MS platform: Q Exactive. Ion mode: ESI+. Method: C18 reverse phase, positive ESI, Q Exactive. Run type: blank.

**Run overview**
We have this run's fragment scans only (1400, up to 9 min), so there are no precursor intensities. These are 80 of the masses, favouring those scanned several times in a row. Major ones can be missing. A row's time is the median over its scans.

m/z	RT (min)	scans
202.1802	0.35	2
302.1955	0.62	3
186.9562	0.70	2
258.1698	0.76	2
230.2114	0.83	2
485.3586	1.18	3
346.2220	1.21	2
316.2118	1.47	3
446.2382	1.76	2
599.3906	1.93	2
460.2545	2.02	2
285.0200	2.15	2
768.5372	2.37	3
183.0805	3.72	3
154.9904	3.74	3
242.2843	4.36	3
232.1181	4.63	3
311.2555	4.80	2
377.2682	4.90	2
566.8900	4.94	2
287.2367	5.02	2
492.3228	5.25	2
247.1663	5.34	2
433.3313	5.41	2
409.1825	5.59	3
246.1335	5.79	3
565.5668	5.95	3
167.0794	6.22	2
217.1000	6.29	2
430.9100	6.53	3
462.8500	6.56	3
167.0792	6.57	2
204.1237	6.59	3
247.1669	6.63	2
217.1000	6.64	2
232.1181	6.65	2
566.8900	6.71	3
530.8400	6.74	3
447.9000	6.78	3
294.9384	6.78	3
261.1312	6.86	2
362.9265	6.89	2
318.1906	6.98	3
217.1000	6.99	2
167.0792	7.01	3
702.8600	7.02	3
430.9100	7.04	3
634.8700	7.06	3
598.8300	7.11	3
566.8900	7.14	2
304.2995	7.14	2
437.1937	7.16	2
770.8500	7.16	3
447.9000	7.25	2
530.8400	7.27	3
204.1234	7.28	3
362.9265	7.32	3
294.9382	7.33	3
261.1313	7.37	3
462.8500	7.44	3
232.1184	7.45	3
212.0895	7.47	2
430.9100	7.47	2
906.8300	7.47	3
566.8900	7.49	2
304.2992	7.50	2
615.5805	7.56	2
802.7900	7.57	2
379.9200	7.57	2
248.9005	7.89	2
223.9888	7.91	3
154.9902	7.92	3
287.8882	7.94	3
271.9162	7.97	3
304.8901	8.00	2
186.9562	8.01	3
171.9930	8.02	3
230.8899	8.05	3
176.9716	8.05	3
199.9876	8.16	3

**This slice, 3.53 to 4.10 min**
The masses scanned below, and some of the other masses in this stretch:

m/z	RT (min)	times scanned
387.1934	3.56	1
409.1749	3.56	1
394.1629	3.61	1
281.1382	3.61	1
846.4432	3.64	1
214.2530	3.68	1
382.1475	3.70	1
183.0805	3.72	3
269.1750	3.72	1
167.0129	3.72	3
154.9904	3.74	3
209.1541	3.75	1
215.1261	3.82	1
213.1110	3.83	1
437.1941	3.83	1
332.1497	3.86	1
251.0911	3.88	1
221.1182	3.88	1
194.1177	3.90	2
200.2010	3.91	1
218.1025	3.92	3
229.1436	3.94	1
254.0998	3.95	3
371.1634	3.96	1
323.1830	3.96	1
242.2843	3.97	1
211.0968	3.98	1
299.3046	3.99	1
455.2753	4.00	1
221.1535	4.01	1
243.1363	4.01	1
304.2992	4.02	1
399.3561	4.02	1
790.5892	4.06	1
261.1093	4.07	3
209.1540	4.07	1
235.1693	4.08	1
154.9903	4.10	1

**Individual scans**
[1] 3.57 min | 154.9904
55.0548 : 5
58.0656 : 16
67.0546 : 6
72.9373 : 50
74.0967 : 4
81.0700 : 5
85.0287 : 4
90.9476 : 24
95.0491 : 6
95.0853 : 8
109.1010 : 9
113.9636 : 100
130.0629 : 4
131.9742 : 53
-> Likely inorganic or metal-containing ion. (p = 0.80)

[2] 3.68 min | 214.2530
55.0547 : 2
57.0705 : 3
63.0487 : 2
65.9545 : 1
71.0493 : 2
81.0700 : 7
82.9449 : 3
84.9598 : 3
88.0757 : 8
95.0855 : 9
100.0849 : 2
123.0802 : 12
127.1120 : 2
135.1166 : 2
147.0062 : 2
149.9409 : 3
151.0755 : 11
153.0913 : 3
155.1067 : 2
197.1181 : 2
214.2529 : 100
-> Composition C14H32N+; not identified further.

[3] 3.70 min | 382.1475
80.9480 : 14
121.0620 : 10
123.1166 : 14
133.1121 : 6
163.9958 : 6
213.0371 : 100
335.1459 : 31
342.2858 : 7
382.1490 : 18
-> Best ion formula, uncertain: C16H25NNaO8+. (p = 0.64).
Annotated peaks:
  121.0620 C6H10NaO+
  123.1166 C9H15+
  163.9958 C5H3NNaO4+
  213.0371 C7H10NaO6+
  382.1490 C16H25NNaO8+ (precursor)

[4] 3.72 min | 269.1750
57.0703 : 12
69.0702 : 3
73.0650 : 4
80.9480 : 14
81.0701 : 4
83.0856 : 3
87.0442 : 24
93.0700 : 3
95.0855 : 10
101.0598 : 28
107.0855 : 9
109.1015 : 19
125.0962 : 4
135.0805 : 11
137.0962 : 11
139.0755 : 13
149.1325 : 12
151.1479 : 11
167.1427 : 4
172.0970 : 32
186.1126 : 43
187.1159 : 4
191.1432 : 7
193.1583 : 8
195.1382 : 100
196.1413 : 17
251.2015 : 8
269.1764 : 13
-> Likely formula C15H24O4 ([M+H]+, ion C15H25O4+). (p = 0.83).
Annotated peaks:
  57.0703 C4H9+
  81.0701 C6H9+
  87.0442 C4H7O2+
  95.0855 C7H11+
  101.0598 C5H9O2+
  107.0855 C8H11+
  109.1015 C8H13+
  135.0805 C9H11O+
  137.0962 C9H13O+
  139.0755 C8H11O2+
  149.1325 C11H17+
  151.1479 C11H19+
  167.1427 C11H19O+
  191.1432 C13H19O+ (C2H6O3 lost)
  193.1583 C13H21O+ (C2H4O3 lost)
  195.1382 C12H19O2+ (C3H6O2 lost)
  269.1764 C15H25O4+ (precursor)

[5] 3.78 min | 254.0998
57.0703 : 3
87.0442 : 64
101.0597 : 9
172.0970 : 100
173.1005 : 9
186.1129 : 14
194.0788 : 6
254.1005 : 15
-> [M+Na]+ of C10H17NO5; best candidate, uncertain: 2-[acetyl(2-acetyloxyethyl)amino]ethyl acetate, CC(=O)OCCN(CCOC(C)=O)C(C)=O. (p = 0.65). Class: Carboxylic acids and derivatives.
Annotated peaks:
  87.0442 C4H7O2+
  101.0597 C5H9O2+
  172.0970 C8H14NO3+ (C2H3NaO2 lost)
  186.1129 C9H16NO3+ (CHNaO2 lost)
  194.0788 C8H13NNaO3+ (C2H4O2 lost)
  254.1005 C10H17NNaO5+ (precursor)
Possible structures for C10H17NO5 [M+Na]+ (probability):
  2-[acetyl(2-acetyloxyethyl)amino]ethyl acetate, CC(=O)OCCN(CCOC(C)=O)C(C)=O (0.65)
  other (0.35)

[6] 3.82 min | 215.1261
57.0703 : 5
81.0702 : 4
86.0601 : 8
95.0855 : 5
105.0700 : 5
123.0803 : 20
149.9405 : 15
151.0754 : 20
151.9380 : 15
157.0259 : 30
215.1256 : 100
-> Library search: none. No formula scored well. Small ions: 95.0855 C7H11+, 81.0702 C6H9+, 57.0703 C4H9+.

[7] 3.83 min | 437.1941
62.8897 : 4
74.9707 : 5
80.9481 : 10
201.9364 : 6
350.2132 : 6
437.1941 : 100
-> Best ion formula, uncertain: C24H30NaO6+. A better scan would help confirm this.

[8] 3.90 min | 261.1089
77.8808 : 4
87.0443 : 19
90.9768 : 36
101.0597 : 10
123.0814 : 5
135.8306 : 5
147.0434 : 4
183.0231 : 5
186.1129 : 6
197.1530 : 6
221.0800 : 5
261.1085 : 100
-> Best ion formula, uncertain: C13H18NaO4+. A better scan would help confirm this.

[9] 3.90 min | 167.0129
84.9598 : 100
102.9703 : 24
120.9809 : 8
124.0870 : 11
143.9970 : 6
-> Likely inorganic or metal-containing ion. (p = 0.80)

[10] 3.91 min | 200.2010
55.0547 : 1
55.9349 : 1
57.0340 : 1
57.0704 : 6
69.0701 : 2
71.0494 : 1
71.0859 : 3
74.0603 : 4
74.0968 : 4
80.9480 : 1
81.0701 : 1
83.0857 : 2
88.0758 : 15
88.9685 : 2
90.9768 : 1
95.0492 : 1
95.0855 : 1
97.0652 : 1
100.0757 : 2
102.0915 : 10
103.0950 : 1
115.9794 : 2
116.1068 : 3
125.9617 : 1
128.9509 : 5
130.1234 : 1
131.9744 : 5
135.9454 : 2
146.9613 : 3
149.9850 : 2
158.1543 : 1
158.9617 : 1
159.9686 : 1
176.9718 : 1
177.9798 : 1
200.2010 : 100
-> Tentatively Dodecanamide, CCCCCCCCCCCC(N)=O or a related isomer (C12H25NO, [M+H]+). (p = 0.63).
Annotated peaks:
  55.0547 C4H7+
  57.0340 C3H5O+
  57.0704 C4H9+
  69.0701 C5H9+
  71.0494 C4H7O+
  71.0859 C5H11+
  74.0603 C3H8NO+
  74.0968 C4H12N+
  81.0701 C6H9+
  83.0857 C6H11+
  88.0758 C4H10NO+
  97.0652 C6H9O+
  100.0757 C5H10NO+
  102.0915 C5H12NO+ (C7H14 lost)
  116.1068 C6H14NO+ (C6H12 lost)
  200.2010 C12H26NO+ (precursor)

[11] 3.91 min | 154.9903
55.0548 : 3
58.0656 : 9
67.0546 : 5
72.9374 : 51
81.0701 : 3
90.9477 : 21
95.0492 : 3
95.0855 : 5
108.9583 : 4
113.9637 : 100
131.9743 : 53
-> Likely inorganic or metal-containing ion. (p = 0.80)

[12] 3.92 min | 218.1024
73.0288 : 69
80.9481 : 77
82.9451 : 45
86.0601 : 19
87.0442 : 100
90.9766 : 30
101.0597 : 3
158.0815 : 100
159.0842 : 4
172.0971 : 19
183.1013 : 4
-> Likely formula C9H15NO5 ([M+H]+, ion C9H16NO5+). (p = 0.82).
Annotated peaks:
  73.0288 C3H5O2+
  86.0601 C4H8NO+
  87.0442 C4H7O2+
  158.0815 C7H12NO3+ (C2H4O2 lost)
  172.0971 C8H14NO3+ (CH2O2 lost)

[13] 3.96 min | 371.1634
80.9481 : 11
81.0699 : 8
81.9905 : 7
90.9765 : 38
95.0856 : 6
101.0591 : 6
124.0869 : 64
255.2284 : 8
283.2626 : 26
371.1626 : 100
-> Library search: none. No formula scored well. Small ions: 95.0856 C7H11+, 81.0699 C6H9+.

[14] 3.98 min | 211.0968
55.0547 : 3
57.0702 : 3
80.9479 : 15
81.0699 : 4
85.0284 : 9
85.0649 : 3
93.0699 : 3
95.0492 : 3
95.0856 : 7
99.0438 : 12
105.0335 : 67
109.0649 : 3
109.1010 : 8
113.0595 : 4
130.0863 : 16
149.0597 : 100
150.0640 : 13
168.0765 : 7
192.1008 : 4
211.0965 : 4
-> Tentatively 2-(2-Hydroxyethoxy)ethyl benzoate, O=C(OCCOCCO)c1ccccc1 or a related isomer (C11H14O4, [M+H]+). (p = 0.52). Class: Benzene and substituted derivatives.
Annotated peaks:
  85.0284 C4H5O2+
  95.0856 C7H11+
  99.0438 C5H7O2+
  105.0335 C7H5O+
  109.1010 C8H13+
  149.0597 C9H9O2+ (C2H6O2 lost)
  211.0965 C11H15O4+ (precursor)
Possible structures for C11H14O4 [M+H]+ (probability):
  2-(2-Hydroxyethoxy)ethyl benzoate, O=C(OCCOCCO)c1ccccc1 (0.42)
  other (0.58)

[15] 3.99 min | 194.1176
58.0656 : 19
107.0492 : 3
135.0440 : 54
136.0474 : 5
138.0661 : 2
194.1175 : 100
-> Tentatively (4-carboxyphenyl)methyl-trimethylazanium, C[N+](C)(C)Cc1ccc(C(=O)O)cc1 or a related isomer (C11H16NO2, [M]+). (p = 0.52).
Annotated peaks:
  58.0656 C3H8N+
  107.0492 C7H7O+ (C4H9NO lost)
  135.0440 C8H7O2+ (C3H9N lost)
  194.1175 C11H16NO2+ (precursor)
Possible structures for C11H16NO2 [M]+ (probability):
  (4-carboxyphenyl)methyl-trimethylazanium, C[N+](C)(C)Cc1ccc(C(=O)O)cc1 (0.39)
  (3-carboxyphenyl)methyl-trimethylazanium, C[N+](C)(C)Cc1cccc(C(=O)O)c1 (0.06)
  other (0.55)

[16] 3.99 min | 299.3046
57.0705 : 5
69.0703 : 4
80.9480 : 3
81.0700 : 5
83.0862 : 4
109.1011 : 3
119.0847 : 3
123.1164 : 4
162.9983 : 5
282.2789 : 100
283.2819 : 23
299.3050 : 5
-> Tentatively N-(2-aminoethyl)hexadecanamide, CCCCCCCCCCCCCCCC(=O)NCCN or a related isomer (C18H38N2O, [M+H]+). (p = 0.57).
Annotated peaks:
  57.0705 C4H9+
  69.0703 C5H9+
  81.0700 C6H9+
  123.1164 C9H15+
  282.2789 C18H36NO+ (NH3 lost)
  299.3050 C18H39N2O+ (precursor)

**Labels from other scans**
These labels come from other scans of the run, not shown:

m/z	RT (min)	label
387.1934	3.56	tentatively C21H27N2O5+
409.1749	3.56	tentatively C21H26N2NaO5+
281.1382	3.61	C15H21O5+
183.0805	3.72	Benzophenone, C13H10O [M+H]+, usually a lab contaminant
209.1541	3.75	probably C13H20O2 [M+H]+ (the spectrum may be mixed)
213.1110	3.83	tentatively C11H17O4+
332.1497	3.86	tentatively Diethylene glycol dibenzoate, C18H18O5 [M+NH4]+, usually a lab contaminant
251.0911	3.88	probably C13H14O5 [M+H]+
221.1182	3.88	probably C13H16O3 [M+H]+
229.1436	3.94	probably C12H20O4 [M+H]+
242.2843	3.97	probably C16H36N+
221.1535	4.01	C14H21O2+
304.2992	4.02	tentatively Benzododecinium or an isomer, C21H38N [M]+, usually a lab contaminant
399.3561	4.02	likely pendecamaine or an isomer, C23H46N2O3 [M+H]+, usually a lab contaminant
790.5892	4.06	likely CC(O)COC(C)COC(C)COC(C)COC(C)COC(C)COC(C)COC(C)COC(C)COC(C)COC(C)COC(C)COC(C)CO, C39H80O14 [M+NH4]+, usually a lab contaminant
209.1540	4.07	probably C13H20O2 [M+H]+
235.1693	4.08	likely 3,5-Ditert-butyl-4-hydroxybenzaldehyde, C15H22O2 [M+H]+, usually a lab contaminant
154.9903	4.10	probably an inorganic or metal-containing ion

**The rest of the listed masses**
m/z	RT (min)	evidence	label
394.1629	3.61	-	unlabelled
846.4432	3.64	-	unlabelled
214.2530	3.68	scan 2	probably C14H32N+
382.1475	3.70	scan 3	tentatively C16H25NNaO8+
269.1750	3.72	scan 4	probably C15H24O4 [M+H]+
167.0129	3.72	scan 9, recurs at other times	probably an inorganic or metal-containing ion (perhaps background, or a peak's tail)
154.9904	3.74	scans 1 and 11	probably an inorganic or metal-containing ion
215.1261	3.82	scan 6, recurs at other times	unlabelled (perhaps background, or a peak's tail)
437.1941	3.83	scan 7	tentatively C24H30NaO6+
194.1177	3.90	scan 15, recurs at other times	tentatively (4-carboxyphenyl)methyl-trimethylazanium or an isomer, C11H16NO2 [M]+, usually a lab contaminant (perhaps background, or a peak's tail)
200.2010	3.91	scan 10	tentatively Dodecanamide or an isomer, C12H25NO [M+H]+, usually a lab contaminant
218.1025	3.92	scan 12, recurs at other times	probably C9H15NO5 [M+H]+ (perhaps background, or a peak's tail)
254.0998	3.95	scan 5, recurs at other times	tentatively 2-[acetyl(2-acetyloxyethyl)amino]ethyl acetate, C10H17NO5 [M+Na]+, usually a lab contaminant (perhaps background, or a peak's tail)
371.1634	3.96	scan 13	unlabelled
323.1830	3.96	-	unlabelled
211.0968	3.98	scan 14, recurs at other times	tentatively 2-(2-Hydroxyethoxy)ethyl benzoate or an isomer, C11H14O4 [M+H]+, usually a lab contaminant (perhaps background, or a peak's tail)
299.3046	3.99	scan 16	tentatively N-(2-aminoethyl)hexadecanamide or an isomer, C18H38N2O [M+H]+, usually a lab contaminant
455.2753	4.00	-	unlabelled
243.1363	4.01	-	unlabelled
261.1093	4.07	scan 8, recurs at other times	tentatively C13H18NaO4+ (perhaps background, or a peak's tail)